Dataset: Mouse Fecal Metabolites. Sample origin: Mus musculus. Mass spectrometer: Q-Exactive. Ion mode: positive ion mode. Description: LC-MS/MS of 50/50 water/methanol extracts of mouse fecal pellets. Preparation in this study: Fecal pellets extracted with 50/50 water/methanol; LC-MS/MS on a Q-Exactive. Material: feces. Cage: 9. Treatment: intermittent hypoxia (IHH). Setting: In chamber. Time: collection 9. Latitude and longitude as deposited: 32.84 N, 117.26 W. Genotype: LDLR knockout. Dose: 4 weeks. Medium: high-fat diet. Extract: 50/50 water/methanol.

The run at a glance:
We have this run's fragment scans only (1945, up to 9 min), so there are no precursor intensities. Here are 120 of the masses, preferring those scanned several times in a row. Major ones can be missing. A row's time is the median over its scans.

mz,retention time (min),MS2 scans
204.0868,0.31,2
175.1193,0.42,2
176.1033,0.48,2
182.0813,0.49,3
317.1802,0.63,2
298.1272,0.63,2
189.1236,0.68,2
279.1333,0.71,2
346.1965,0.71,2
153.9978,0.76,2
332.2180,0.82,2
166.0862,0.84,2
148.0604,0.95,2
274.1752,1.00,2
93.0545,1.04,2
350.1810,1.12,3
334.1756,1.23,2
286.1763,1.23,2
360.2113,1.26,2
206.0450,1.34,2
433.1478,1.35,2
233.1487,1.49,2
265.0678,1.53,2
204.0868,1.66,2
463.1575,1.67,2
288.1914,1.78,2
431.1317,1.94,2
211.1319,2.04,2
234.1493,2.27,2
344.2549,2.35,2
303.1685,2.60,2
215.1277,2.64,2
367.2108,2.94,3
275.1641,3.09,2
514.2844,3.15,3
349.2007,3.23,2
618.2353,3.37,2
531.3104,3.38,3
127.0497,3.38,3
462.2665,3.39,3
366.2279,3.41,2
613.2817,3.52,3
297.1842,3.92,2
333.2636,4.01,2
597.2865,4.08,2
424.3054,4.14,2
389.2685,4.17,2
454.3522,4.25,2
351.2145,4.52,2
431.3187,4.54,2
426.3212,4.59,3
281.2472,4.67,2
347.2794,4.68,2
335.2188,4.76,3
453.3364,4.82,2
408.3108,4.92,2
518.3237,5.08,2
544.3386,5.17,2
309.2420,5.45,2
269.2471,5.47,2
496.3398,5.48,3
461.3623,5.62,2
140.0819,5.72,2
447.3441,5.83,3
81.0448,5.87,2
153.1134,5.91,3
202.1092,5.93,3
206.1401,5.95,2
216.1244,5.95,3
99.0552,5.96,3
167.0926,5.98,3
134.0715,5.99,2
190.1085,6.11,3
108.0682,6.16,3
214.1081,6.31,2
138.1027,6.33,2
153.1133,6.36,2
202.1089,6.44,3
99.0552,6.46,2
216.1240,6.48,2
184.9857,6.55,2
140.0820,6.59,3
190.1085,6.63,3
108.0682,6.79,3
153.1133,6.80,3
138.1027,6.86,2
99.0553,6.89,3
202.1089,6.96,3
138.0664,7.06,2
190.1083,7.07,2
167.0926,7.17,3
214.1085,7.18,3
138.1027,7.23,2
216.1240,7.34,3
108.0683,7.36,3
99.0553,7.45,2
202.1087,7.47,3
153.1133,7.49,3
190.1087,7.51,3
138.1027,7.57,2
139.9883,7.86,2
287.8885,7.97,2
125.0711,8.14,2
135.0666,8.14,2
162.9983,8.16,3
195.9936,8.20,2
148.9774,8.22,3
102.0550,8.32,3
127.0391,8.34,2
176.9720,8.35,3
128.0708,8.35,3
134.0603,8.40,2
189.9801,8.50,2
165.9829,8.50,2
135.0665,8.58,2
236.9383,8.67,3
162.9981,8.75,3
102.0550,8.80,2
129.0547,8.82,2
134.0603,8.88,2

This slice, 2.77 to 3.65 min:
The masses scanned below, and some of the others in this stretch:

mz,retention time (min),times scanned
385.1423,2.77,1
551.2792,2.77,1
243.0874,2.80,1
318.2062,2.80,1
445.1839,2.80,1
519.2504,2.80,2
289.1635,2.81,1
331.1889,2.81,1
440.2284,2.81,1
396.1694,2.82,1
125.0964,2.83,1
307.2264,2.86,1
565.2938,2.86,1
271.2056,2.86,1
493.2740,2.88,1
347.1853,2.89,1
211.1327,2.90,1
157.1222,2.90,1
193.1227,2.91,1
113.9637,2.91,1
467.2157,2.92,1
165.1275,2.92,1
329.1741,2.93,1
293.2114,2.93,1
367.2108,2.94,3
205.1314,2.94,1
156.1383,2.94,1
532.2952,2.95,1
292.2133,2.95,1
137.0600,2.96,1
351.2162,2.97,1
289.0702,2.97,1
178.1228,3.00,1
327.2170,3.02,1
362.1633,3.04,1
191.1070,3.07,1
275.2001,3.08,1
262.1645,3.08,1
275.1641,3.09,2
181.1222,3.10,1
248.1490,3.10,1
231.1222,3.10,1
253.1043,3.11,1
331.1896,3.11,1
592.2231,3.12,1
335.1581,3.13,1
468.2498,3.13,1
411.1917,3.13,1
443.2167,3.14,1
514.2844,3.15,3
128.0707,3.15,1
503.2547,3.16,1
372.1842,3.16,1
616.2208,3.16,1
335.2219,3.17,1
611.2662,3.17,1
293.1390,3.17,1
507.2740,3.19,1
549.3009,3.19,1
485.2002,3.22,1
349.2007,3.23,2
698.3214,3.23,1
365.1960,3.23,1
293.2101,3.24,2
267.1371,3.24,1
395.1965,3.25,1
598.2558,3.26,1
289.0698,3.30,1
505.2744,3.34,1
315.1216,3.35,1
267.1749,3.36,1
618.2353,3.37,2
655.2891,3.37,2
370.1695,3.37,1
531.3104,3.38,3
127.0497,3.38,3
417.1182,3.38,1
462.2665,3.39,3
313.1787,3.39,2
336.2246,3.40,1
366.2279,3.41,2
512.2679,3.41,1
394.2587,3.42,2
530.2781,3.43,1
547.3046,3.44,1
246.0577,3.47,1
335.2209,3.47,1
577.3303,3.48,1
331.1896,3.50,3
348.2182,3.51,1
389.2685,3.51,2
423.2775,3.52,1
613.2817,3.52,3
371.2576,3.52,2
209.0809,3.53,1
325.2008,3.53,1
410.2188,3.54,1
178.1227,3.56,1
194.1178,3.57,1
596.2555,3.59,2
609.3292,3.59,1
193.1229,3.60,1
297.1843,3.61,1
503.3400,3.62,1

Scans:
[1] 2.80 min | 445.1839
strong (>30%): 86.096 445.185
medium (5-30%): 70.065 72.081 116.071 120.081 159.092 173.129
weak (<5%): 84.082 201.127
By mass alone: 159.092 C10H11N2+, 120.081 C8H10N+, 116.071 C5H10NO2+, 86.096 C5H12N+, 84.082 C5H10N+, 72.081 C4H10N+, 70.065 C4H8N+. Commonly read as 159.092 (tryptophan immonium), 120.081 (phenylalanine immonium), 86.096 (leucine or isoleucine immonium), though other structures fit.

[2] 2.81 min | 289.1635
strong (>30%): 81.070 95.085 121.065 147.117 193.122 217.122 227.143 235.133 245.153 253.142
C14H25O6+; most likely C14H24O6 as [M+H]+. No structure assigned. This scan alone may not settle the call.
Assigned peaks:
  m/z 253.142 C14H21O4+ (2 H2O lost)
  m/z 235.133 C14H19O3+ (3 H2O lost)
  m/z 217.122 C14H17O2+
  m/z 193.122 C12H17O2+
  m/z 147.117 C11H15+
  m/z 121.065 C8H9O+
  m/z 95.085 C7H11+ (C7H14O6 lost)
  m/z 81.070 C6H9+
Structure candidates for C14H24O6 [M+H]+, most likely first:
  3,10-dihydroxy-4,9-dimethyldodec-6-enedioic acid, CC(CC=CCC(C)C(O)CC(=O)O)C(O)CC(=O)O (0.24)
  other (0.76)

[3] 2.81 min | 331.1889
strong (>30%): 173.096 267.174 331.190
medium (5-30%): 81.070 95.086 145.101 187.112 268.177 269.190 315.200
Losses from the precursor: CH2O2 + H2O to 267.174. By mass alone: 145.101 C11H13+, 95.086 C7H11+, 81.070 C6H9+.

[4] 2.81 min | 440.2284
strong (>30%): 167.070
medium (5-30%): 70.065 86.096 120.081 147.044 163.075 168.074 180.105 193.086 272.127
The ion is C22H34NO8+.
Assigned peaks:
  m/z 193.086 C11H13O3+
  m/z 167.070 C9H11O3+
  m/z 163.075 C10H11O2+
  m/z 147.044 C9H7O2+

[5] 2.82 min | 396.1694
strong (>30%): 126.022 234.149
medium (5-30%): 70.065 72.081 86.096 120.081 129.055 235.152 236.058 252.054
Formula candidates: C16H30NO8S+, score 0.12. By mass alone: 120.081 C8H10N+, 86.096 C5H12N+, 72.081 C4H10N+, 70.065 C4H8N+. Commonly read as 70.065 (proline immonium), though other structures fit.

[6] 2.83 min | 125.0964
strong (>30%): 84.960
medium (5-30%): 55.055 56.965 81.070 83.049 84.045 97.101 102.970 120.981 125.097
C8H13O+; most likely C8H12O as [M+H]+. No structure assigned. Some main peaks are unassigned, so the spectrum may be mixed.

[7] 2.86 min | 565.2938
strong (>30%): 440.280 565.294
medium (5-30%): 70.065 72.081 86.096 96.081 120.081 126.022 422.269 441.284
Formula candidates: C29H45N2O7S+, score 0.51. Top candidate: [M+H]+ of C29H44N2O7S. Assuming C29H45N2O7S+: fragment formulas: 440.280 C27H38NO4+, 422.269 C27H36NO3+, 126.022 C2H8NO3S+, 120.081 C8H10N+, 96.081 C6H10N+, 86.096 C5H12N+, 72.081 C4H10N+, 70.065 C4H8N+.

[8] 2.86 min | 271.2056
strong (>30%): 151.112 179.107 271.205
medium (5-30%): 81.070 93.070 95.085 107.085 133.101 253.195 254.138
The ion is C19H27O+.
Assigned peaks:
  m/z 271.205 C19H27O+ precursor
  m/z 253.195 C19H25+ (H2O lost)
  m/z 151.112 C10H15O+ (C9H12 lost)
  m/z 133.101 C10H13+ (C9H14O lost)
  m/z 107.085 C8H11+ (C11H16O lost)
  m/z 95.085 C7H11+ (C12H16O lost)
  m/z 93.070 C7H9+ (C12H18O lost)
  m/z 81.070 C6H9+ (C13H18O lost)

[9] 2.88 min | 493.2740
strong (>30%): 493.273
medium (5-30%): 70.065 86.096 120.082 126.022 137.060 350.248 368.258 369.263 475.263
Formula candidates: C26H41N2O5S+, score 0.28. Losses from the precursor: H2O to 475.263. By mass alone: 86.096 C5H12N+, 70.065 C4H8N+. Commonly read as 86.096 (leucine or isoleucine immonium), 70.065 (proline immonium), though other structures fit.

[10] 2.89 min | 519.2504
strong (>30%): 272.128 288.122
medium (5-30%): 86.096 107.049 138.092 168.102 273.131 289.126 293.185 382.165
Best ion formula, uncertain: C30H35N2O6+.
Assigned peaks:
  m/z 382.165 C22H24NO5+ (C8H11NO lost)
  m/z 293.185 C16H25N2O3+
  m/z 288.122 C16H18NO4+
  m/z 272.128 C16H18NO3+
  m/z 168.102 C9H14NO2+
  m/z 138.092 C8H12NO+
  m/z 107.049 C7H7O+
  m/z 86.096 C5H12N+

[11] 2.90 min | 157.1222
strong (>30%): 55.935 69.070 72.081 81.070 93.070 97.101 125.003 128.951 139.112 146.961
C9H17O2+; most likely C9H16O2 as [M+H]+. No structure assigned. Some main peaks are unassigned, so the spectrum may be mixed.

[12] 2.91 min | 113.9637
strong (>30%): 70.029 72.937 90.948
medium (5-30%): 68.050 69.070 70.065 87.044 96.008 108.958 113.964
Likely iron adduct ion: FeC2H4NO+.

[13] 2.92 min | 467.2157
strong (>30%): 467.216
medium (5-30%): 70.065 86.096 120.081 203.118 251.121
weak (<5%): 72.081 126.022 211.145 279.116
C24H32N2NaO6+; most likely C24H32N2O6 as [M+Na]+. No structure assigned. Another ion of the same compound would help confirm this.
Assigned peaks:
  m/z 467.216 C24H32N2NaO6+ precursor
  m/z 279.116 C22H15+
  m/z 203.118 C12H15N2O+
  m/z 120.081 C8H10N+
  m/z 86.096 C5H12N+
  m/z 72.081 C4H10N+
  m/z 70.065 C4H8N+

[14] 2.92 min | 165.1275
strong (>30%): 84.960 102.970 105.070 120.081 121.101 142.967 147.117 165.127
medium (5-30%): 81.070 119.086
Losses from the precursor: H2O to 147.117, C2H6O to 119.086. By mass alone: 147.117 C11H15+, 121.101 C9H13+, 120.081 C8H10N+, 119.086 C9H11+, 105.070 C8H9+, 81.070 C6H9+. Commonly read as 120.081 (phenylalanine immonium), though other structures fit.

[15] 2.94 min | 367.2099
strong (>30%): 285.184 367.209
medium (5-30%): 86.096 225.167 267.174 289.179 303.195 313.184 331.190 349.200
Losses from the precursor: H2O to 349.200, 2 H2O to 331.190, CH2O2 + H2O to 303.195. By mass alone: 86.096 C5H12N+. Commonly read as 86.096 (leucine or isoleucine immonium), though other structures fit.

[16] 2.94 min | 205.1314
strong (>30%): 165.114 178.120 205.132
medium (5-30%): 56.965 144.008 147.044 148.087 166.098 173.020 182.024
Best ion formula, uncertain: C10H18N2NaO+. This scan alone may not settle the call.
Assigned peaks:
  m/z 205.132 C10H18N2NaO+ precursor
  m/z 178.120 C9H17NNaO+ (HCN lost)

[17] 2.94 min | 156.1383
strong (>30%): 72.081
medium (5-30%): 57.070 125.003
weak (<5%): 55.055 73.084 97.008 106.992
C9H18NO+; most likely C9H17NO as [M+H]+. No structure assigned.
Assigned peaks:
  m/z 72.081 C4H10N+ (C5H8O lost)
  m/z 57.070 C4H9+ (C5H9NO lost)

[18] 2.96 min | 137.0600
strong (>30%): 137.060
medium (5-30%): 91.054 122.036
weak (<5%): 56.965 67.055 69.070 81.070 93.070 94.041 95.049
The ion is C8H9O2+.
Assigned peaks:
  m/z 137.060 C8H9O2+ precursor
  m/z 122.036 C7H6O2+•
  m/z 95.049 C6H7O+ (C2H2O lost)
  m/z 94.041 C6H6O+•
  m/z 93.070 C7H9+ (CO2 lost)
  m/z 91.054 C7H7+ (CH2O2 lost)
  m/z 81.070 C6H9+ (C2O2 lost)
  m/z 67.055 C5H7+ (C3H2O2 lost)

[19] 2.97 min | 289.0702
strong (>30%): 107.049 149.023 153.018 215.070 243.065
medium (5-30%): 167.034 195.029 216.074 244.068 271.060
Neutral formula C15H12O6 ([M+H]+); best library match Dihydrokaempferol, SMILES O=C1c2c(O)cc(O)cc2OC(c2ccc(O)cc2)C1O. Compound class: Phenylpropanoids and polyketides > Flavonoids.
Assigned peaks:
  m/z 271.060 C15H11O5+ (H2O lost)
  m/z 243.065 C14H11O4+ (CH2O2 lost)
  m/z 215.070 C13H11O3+ (C2H2O3 lost)
  m/z 195.029 C9H7O5+ (C6H6O lost)
  m/z 167.034 C8H7O4+ (C7H6O2 lost)
  m/z 153.018 C7H5O4+ (C8H8O2 lost)
  m/z 149.023 C8H5O3+ (C7H8O3 lost)
  m/z 107.049 C7H7O+ (C8H6O5 lost)

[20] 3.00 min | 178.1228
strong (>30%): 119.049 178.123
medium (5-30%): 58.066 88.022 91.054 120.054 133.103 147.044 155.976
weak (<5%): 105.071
The ion is C11H16NO+.
Assigned peaks:
  m/z 178.123 C11H16NO+ precursor
  m/z 119.049 C8H7O+ (C3H9N lost)
  m/z 105.071 C8H9+ (C3H7NO lost)
  m/z 91.054 C7H7+ (C4H9NO lost)
  m/z 58.066 C3H8N+ (C8H8O lost)
Structure candidates for C11H16NO [M]+, most likely first:
  (2-formylphenyl)methyl-trimethylazanium, C[N+](C)(C)Cc1ccccc1C=O (0.16)
  trimethyl(phenacyl)azanium, C[N+](C)(C)CC(=O)c1ccccc1 (0.09)
  (3-formylphenyl)methyl-trimethylazanium, C[N+](C)(C)Cc1cccc(C=O)c1 (0.06)
  other (0.69)

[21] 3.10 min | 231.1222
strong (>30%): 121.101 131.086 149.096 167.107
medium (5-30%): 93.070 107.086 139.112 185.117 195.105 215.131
C11H19O5+; most likely C11H18O5 as [M+H]+. No structure assigned.
Assigned peaks:
  m/z 185.117 C10H17O3+ (CH2O2 lost)
  m/z 167.107 C10H15O2+ (CH2O2 + H2O lost)
  m/z 149.096 C10H13O+
  m/z 139.112 C9H15O+ (C2H4O4 lost)
  m/z 131.086 C10H11+
  m/z 121.101 C9H13+ (C2H6O5 lost)
  m/z 107.086 C8H11+ (C3H8O5 lost)
  m/z 93.070 C7H9+ (C4H10O5 lost)

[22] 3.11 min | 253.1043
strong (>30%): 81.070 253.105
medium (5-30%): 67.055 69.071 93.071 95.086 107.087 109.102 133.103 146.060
Appears at about the same time as scan 21, and together they fit one molecule, C11H18O5, as [M+H]+ there and [M+Na]+ here. So this ion is probably C11H18NaO5+.
Assigned peaks:
  m/z 253.105 C11H18NaO5+ precursor
  m/z 107.087 C8H11+ (C3H7NaO5 lost)
  m/z 95.086 C7H11+ (C4H7NaO5 lost)
  m/z 93.071 C7H9+ (C4H9NaO5 lost)
  m/z 81.070 C6H9+ (C5H9NaO5 lost)
  m/z 69.071 C5H9+ (C6H9NaO5 lost)
  m/z 67.055 C5H7+ (C6H11NaO5 lost)

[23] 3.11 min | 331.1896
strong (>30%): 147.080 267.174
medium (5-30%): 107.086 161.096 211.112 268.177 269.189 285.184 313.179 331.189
The ion is C20H27O4+.
Assigned peaks:
  m/z 331.189 C20H27O4+ precursor
  m/z 313.179 C20H25O3+ (H2O lost)
  m/z 285.184 C19H25O2+ (CH2O2 lost)
  m/z 269.189 C19H25O+ (CH2O3 lost)
  m/z 267.174 C19H23O+ (CH2O2 + H2O lost)
  m/z 211.112 C15H15O+ (C5H12O3 lost)
  m/z 161.096 C11H13O+ (C9H14O3 lost)
  m/z 147.080 C10H11O+ (C10H16O3 lost)
  m/z 107.086 C8H11+

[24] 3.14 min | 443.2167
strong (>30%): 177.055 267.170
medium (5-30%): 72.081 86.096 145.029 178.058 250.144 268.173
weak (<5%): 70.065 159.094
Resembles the [M+H]+ spectrum of Diferuloyl putrescine (COc1cc(C=CC(=O)NCCCCNC(=O)C=Cc2ccc(O)c(OC)c2)ccc1O, m/z 441.2020); the precursor differs by +H2. Formula C24H30N2O6, [M+H]+. Treat the relationship as a lead only.
Assigned peaks:
  m/z 267.170 C14H23N2O3+ (C10H8O3 lost)
  m/z 250.144 C14H20NO3+ (C10H11NO3 lost)
  m/z 177.055 C10H9O3+
  m/z 145.029 C9H5O2+

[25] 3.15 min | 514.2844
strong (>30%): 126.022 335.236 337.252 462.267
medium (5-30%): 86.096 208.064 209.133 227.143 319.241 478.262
The ion is C26H44NO7S+. Class: Steroids and steroid derivatives.
Assigned peaks:
  m/z 478.262 C26H40NO5S+ (2 H2O lost)
  m/z 337.252 C24H33O+
  m/z 335.236 C24H31O+
  m/z 319.241 C24H31+
  m/z 227.143 C16H19O+
  m/z 209.133 C16H17+
  m/z 208.064 C7H14NO4S+
  m/z 126.022 C2H8NO3S+
  m/z 86.096 C5H12N+

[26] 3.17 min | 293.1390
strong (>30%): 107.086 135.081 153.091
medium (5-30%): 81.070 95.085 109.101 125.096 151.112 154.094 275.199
C16H21O5+; most likely C16H20O5 as [M+H]+. No structure assigned.
Assigned peaks:
  m/z 153.091 C9H13O2+ (C7H8O3 lost)
  m/z 151.112 C10H15O+ (C6H6O4 lost)
  m/z 135.081 C9H11O+ (C7H10O4 lost)
  m/z 125.096 C8H13O+ (C8H8O4 lost)
  m/z 109.101 C8H13+ (C8H8O5 lost)
  m/z 107.086 C8H11+ (C8H10O5 lost)
  m/z 95.085 C7H11+ (C9H10O5 lost)
  m/z 81.070 C6H9+

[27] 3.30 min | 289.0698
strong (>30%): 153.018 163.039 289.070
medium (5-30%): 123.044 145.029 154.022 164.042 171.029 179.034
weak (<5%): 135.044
Putatively Eriodictyol (C15H12O6, [M+H]+): O=C1CC(c2ccc(O)c(O)c2)Oc2cc(O)cc(O)c21 Alternative with the same formula: 3-(3,4-Dihydroxyphenyl)-1-(2,4,6-trihydroxyphenyl)prop-2-en-1-one (O=C(C=Cc1ccc(O)c(O)c1)c1c(O)cc(O)cc1O).
Assigned peaks:
  m/z 289.070 C15H13O6+ precursor
  m/z 179.034 C9H7O4+ (C6H6O2 lost)
  m/z 171.029 C7H7O5+ (C8H6O lost)
  m/z 163.039 C9H7O3+ (C6H6O3 lost)
  m/z 153.018 C7H5O4+ (C8H8O2 lost)
  m/z 145.029 C9H5O2+ (C6H8O4 lost)
  m/z 135.044 C8H7O2+ (C7H6O4 lost)
  m/z 123.044 C7H7O2+ (C8H6O4 lost)

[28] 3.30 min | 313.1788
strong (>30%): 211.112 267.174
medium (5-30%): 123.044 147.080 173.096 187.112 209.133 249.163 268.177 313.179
The ion is C20H25O3+.
Assigned peaks:
  m/z 313.179 C20H25O3+ precursor
  m/z 267.174 C19H23O+ (CH2O2 lost)
  m/z 249.163 C19H21+ (CH2O2 + H2O lost)
  m/z 211.112 C15H15O+ (C5H10O2 lost)
  m/z 209.133 C16H17+ (C4H8O3 lost)
  m/z 187.112 C13H15O+ (C7H10O2 lost)
  m/z 173.096 C12H13O+ (C8H12O2 lost)
  m/z 147.080 C10H11O+ (C10H14O2 lost)
  m/z 123.044 C7H7O2+ (C13H18O lost)

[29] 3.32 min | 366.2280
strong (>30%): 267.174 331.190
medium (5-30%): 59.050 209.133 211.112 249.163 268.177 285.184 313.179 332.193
C20H32NO5+; most likely C20H28O5 as [M+NH4]+. No structure assigned. Class: Prenol lipids.
Assigned peaks:
  m/z 331.190 C20H27O4+ (H2O + NH3 lost)
  m/z 313.179 C20H25O3+ (2 H2O + NH3 lost)
  m/z 285.184 C19H25O2+
  m/z 267.174 C19H23O+
  m/z 249.163 C19H21+
  m/z 59.050 C3H7O+

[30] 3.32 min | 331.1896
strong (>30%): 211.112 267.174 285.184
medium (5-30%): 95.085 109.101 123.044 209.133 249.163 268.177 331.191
The ion is C20H27O4+. Class: Prenol lipids.
Assigned peaks:
  m/z 331.191 C20H27O4+ precursor
  m/z 285.184 C19H25O2+ (CH2O2 lost)
  m/z 267.174 C19H23O+ (CH2O2 + H2O lost)
  m/z 249.163 C19H21+
  m/z 211.112 C15H15O+ (C5H12O3 lost)
  m/z 209.133 C16H17+ (C4H10O4 lost)
  m/z 123.044 C7H7O2+
  m/z 109.101 C8H13+
  m/z 95.085 C7H11+

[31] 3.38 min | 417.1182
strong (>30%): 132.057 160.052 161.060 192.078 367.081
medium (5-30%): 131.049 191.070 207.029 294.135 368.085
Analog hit: Cleomiscosin A | COc1cc(C2Oc3c(OC)cc4ccc(=O)oc4c3OC2CO)ccc1O | [M+H]+ | delta +30.0106 | +CH2O. Ion C21H21O9+, neutral C21H20O9. The scaffold is a hypothesis.
Assigned peaks:
  m/z 367.081 C20H15O7+
  m/z 207.029 C10H7O5+
  m/z 192.078 C11H12O3+•
  m/z 191.070 C11H11O3+
  m/z 161.060 C10H9O2+
  m/z 160.052 C10H8O2+•
  m/z 132.057 C9H8O+•
  m/z 131.049 C9H7O+

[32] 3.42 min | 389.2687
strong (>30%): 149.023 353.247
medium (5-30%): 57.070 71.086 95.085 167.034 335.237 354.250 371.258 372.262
The ion is C24H37O4+.
Assigned peaks:
  m/z 371.258 C24H35O3+ (H2O lost)
  m/z 353.247 C24H33O2+ (2 H2O lost)
  m/z 335.237 C24H31O+ (3 H2O lost)
  m/z 167.034 C8H7O4+
  m/z 149.023 C8H5O3+
  m/z 95.085 C7H11+
  m/z 71.086 C5H11+
  m/z 57.070 C4H9+

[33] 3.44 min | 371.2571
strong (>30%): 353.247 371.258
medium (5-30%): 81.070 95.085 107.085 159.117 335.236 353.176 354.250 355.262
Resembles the [M+H-2H2O]+ spectrum of 6a,12a-Dihydroxylithocholic acid (CC(CCC(=O)O)C1CCC2C3CC(O)C4CC(O)CCC4(C)C3CC(O)C12C, m/z 373.2737); the precursor differs by -H2. That gives C24H35O3+. The scaffold is a hypothesis.
Assigned peaks:
  m/z 371.258 C24H35O3+ precursor
  m/z 353.247 C24H33O2+ (H2O lost)
  m/z 335.236 C24H31O+ (2 H2O lost)
  m/z 159.117 C12H15+
  m/z 107.085 C8H11+
  m/z 95.085 C7H11+

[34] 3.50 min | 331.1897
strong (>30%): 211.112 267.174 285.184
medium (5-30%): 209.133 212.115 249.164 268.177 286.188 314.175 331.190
The ion is C20H27O4+. Class: Prenol lipids.
Assigned peaks:
  m/z 331.190 C20H27O4+ precursor
  m/z 285.184 C19H25O2+ (CH2O2 lost)
  m/z 267.174 C19H23O+ (CH2O2 + H2O lost)
  m/z 249.164 C19H21+
  m/z 211.112 C15H15O+ (C5H12O3 lost)
  m/z 209.133 C16H17+ (C4H10O4 lost)

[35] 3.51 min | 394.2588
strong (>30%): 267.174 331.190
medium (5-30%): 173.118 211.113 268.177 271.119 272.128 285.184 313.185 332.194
The ion is C22H36NO5+.
Assigned peaks:
  m/z 331.190 C20H27O4+
  m/z 285.184 C19H25O2+
  m/z 267.174 C19H23O+
  m/z 211.113 C15H15O+
  m/z 173.118 C9H17O3+

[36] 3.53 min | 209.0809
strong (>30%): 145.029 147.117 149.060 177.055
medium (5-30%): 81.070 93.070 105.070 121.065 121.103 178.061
The ion is C11H13O4+.
Assigned peaks:
  m/z 177.055 C10H9O3+ (CH4O lost)
  m/z 149.060 C9H9O2+ (C2H4O2 lost)
  m/z 145.029 C9H5O2+
  m/z 121.065 C8H9O+ (C3H4O3 lost)
  m/z 105.070 C8H9+ (C3H4O4 lost)
  m/z 93.070 C7H9+ (C4H4O4 lost)
  m/z 81.070 C6H9+ (C5H4O4 lost)
Structure candidates, most likely first:
  Genipin, COC(=O)C1=COC(O)C2C(CO)=CCC12 as [M+H-H2O]+ (0.15)
  dimethyl cyclohepta-2,4,6-triene-1,2-dicarboxylate, COC(=O)C1=CC=CC=CC1C(=O)OC as [M+H]+ (0.05)
  COC(=O)C1=COC(O)C2C(OC)=CCC12 as [M+H-H2O]+ (0.05)
  other (0.75)

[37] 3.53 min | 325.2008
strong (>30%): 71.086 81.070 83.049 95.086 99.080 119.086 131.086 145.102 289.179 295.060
The ion is C18H29O5+.
Assigned peaks:
  m/z 289.179 C18H25O3+ (2 H2O lost)
  m/z 145.102 C11H13+ (C7H16O5 lost)
  m/z 131.086 C10H11+ (C8H18O5 lost)
  m/z 119.086 C9H11+
  m/z 99.080 C6H11O+
  m/z 95.086 C7H11+
  m/z 83.049 C5H7O+
  m/z 81.070 C6H9+
  m/z 71.086 C5H11+

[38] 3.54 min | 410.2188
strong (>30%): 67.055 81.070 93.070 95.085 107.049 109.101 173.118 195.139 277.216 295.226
The ion is C18H36NO7S+.
Assigned peaks:
  m/z 195.139 C12H19O2+
  m/z 173.118 C9H17O3+
  m/z 109.101 C8H13+
  m/z 107.049 C7H7O+
  m/z 95.085 C7H11+
  m/z 93.070 C7H9+
  m/z 81.070 C6H9+
  m/z 67.055 C5H7+

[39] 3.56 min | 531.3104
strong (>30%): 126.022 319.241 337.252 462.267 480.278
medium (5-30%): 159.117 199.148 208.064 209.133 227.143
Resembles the [M+NH4]+ spectrum of Taurocholic acid (CC(CCC(=O)NCCS(=O)(=O)O)C1CCC2C3C(O)CC4CC(O)CCC4(C)C3CC(O)C12C, m/z 533.3255); the precursor differs by -H2. Likely C26H43NO7S, observed as [M+NH4]+. The formula is firmer than the structure.
Assigned peaks:
  m/z 227.143 C16H19O+
  m/z 208.064 C7H14NO4S+
  m/z 199.148 C15H19+
  m/z 159.117 C12H15+
  m/z 126.022 C2H8NO3S+

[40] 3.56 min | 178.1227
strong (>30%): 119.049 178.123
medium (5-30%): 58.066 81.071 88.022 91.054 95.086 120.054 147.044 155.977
The ion is C11H16NO+.
Assigned peaks:
  m/z 178.123 C11H16NO+ precursor
  m/z 119.049 C8H7O+ (C3H9N lost)
  m/z 95.086 C7H11+ (C4H5NO lost)
  m/z 91.054 C7H7+ (C4H9NO lost)
  m/z 81.071 C6H9+ (C5H7NO lost)
  m/z 58.066 C3H8N+ (C8H8O lost)
Structure candidates for C11H16NO [M]+, most likely first:
  (2-formylphenyl)methyl-trimethylazanium, C[N+](C)(C)Cc1ccccc1C=O (0.16)
  trimethyl(phenacyl)azanium, C[N+](C)(C)CC(=O)c1ccccc1 (0.09)
  (3-formylphenyl)methyl-trimethylazanium, C[N+](C)(C)Cc1cccc(C=O)c1 (0.06)
  other (0.69)

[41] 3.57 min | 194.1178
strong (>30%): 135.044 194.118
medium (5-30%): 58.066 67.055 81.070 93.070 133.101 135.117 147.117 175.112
The ion is C11H16NO2+.
Assigned peaks:
  m/z 194.118 C11H16NO2+ precursor
  m/z 135.117 C10H15+ (CHNO2 lost)
  m/z 135.044 C8H7O2+ (C3H9N lost)
  m/z 133.101 C10H13+ (CH3NO2 lost)
  m/z 93.070 C7H9+ (C4H7NO2 lost)
  m/z 81.070 C6H9+ (C5H7NO2 lost)
  m/z 67.055 C5H7+ (C6H9NO2 lost)
  m/z 58.066 C3H8N+ (C8H8O2 lost)

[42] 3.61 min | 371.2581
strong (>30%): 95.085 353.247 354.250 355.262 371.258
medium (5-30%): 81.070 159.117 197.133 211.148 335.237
C24H35O3+; most likely C24H38O5 as [M+H-2H2O]+. No structure assigned. Class: Steroids and steroid derivatives.
Assigned peaks:
  m/z 371.258 C24H35O3+ precursor
  m/z 353.247 C24H33O2+ (H2O lost)
  m/z 335.237 C24H31O+ (2 H2O lost)
  m/z 211.148 C16H19+ (C8H16O3 lost)
  m/z 197.133 C15H17+ (C9H18O3 lost)
  m/z 159.117 C12H15+
  m/z 95.085 C7H11+
  m/z 81.070 C6H9+
Structure candidates for C24H38O5 [M+H-2H2O]+, most likely first:
  3-Dehydrocholic acid, CC(CCC(=O)O)C1CCC2C3C(O)CC4CC(=O)CCC4(C)C3CC(O)C12C (0.30)
  other (0.70)

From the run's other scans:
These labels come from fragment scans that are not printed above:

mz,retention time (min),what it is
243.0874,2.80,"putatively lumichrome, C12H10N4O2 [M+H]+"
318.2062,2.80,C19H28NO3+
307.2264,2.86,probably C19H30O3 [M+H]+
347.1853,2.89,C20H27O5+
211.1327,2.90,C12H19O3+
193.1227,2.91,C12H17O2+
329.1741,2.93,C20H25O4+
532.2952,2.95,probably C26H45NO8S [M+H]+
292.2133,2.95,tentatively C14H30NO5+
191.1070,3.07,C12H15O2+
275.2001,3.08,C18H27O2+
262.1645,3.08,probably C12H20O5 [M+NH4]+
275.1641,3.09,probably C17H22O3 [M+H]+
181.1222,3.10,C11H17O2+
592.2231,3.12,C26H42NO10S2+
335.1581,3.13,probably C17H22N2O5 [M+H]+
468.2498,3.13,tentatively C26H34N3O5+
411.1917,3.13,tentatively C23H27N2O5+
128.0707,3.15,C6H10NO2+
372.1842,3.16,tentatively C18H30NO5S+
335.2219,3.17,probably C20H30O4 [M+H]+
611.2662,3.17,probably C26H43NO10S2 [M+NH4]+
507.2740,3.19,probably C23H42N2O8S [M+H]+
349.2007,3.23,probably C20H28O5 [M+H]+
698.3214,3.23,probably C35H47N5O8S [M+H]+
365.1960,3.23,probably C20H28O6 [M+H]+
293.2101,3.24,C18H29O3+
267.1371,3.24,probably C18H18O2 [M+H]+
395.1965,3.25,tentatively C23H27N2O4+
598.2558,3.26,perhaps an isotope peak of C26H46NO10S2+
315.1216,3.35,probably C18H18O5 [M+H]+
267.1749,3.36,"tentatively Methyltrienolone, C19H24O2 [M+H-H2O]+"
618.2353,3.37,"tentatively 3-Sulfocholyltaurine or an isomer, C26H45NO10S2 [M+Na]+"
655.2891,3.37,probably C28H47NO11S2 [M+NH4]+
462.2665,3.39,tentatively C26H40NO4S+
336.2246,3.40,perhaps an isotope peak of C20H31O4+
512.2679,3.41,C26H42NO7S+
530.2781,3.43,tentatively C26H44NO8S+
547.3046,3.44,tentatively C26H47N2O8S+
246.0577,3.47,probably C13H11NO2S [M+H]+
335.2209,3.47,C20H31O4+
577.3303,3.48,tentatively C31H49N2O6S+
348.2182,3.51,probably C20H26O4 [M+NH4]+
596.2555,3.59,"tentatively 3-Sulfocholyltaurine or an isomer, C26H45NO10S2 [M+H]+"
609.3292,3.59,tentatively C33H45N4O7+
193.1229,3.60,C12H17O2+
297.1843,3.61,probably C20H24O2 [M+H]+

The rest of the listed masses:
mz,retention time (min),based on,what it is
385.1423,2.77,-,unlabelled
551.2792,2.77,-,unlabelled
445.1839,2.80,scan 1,unlabelled
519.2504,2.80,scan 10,tentatively C30H35N2O6+
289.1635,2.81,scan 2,probably C14H24O6 [M+H]+
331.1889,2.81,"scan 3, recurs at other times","unlabelled (perhaps background, or a peak's tail)"
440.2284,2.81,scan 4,C22H34NO8+
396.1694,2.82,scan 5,unlabelled
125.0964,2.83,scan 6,probably C8H12O [M+H]+ (the spectrum may be mixed)
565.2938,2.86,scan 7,unlabelled
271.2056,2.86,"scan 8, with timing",probably [M+H-2H2O]+ of the molecule that gives 307.2264 (C19H30O3)
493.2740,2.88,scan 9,unlabelled
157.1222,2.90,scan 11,probably C9H16O2 [M+H]+ (the spectrum may be mixed)
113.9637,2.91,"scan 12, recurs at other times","probably an iron adduct ion (perhaps background, or a peak's tail)"
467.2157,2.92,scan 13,probably C24H32N2O6 [M+Na]+
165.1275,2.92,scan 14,unlabelled
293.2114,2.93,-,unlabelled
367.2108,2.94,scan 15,unlabelled
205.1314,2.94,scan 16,tentatively C10H18N2NaO+
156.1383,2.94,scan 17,probably C9H17NO [M+H]+
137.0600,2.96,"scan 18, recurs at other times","C8H9O2+ (perhaps background, or a peak's tail)"
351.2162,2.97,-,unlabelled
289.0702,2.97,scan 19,"putatively Dihydrokaempferol, C15H12O6 [M+H]+"
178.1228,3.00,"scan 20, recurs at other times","C11H16NO+ (perhaps background, or a peak's tail)"
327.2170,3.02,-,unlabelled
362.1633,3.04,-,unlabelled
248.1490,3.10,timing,probably [M+NH4]+ of the molecule that gives 231.1222 (C11H18O5)
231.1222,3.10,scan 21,probably C11H18O5 [M+H]+
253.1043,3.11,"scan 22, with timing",probably [M+Na]+ of the molecule that gives 231.1222 (C11H18O5)
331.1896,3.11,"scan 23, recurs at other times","C20H27O4+ (perhaps background, or a peak's tail)"
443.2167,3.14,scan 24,probably C24H30N2O6 [M+H]+
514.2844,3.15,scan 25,C26H44NO7S+
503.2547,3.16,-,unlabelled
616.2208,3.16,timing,probably [M+Na]+ of the molecule that gives 611.2662 (C26H43NO10S2)
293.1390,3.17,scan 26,probably C16H20O5 [M+H]+
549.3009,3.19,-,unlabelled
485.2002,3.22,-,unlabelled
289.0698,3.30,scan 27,"putatively Eriodictyol or an isomer, C15H12O6 [M+H]+"
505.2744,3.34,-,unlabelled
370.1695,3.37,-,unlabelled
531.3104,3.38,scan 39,probably C26H43NO7S [M+NH4]+
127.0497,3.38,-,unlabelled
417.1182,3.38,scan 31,probably C21H20O9 [M+H]+
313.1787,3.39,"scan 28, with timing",probably [M+H-2H2O]+ of the molecule that gives 366.2279 (C20H28O5)
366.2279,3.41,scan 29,probably C20H28O5 [M+NH4]+
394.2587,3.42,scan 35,C22H36NO5+
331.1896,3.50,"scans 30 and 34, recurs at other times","C20H27O4+ (perhaps background, or a peak's tail)"
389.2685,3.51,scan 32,C24H37O4+
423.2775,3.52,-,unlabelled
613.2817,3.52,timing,probably [M+NH4]+ of the molecule that gives 596.2555 (tentatively 3-Sulfocholyltaurine or an isomer)
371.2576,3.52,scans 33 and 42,probably C24H38O5 [M+H-2H2O]+
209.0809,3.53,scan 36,C11H13O4+
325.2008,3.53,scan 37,C18H29O5+
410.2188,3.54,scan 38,C18H36NO7S+
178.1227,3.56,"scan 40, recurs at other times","C11H16NO+ (perhaps background, or a peak's tail)"
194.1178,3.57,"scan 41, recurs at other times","C11H16NO2+ (perhaps background, or a peak's tail)"
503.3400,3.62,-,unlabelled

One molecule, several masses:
- At 2.86 min, 2 masses probably come from one molecule, C19H30O3: 307.2264 [M+H]+ and 271.2056 [M+H-2H2O]+.
- At 3.10 min, 3 masses probably come from one molecule, C11H18O5: 231.1222 [M+H]+, 253.1043 [M+Na]+ and 248.1490 [M+NH4]+.
- At 3.17 min, 2 masses probably come from one molecule, C26H43NO10S2: 611.2662 [M+NH4]+ and 616.2208 [M+Na]+.
- At 3.41 min, 2 masses probably come from one molecule, C20H28O5: 366.2279 [M+NH4]+ and 313.1787 [M+H-2H2O]+.
- At 3.59 min, 2 masses probably come from one molecule, tentatively 3-Sulfocholyltaurine or an isomer (C26H45NO10S2): 596.2555 [M+H]+ and 613.2817 [M+NH4]+.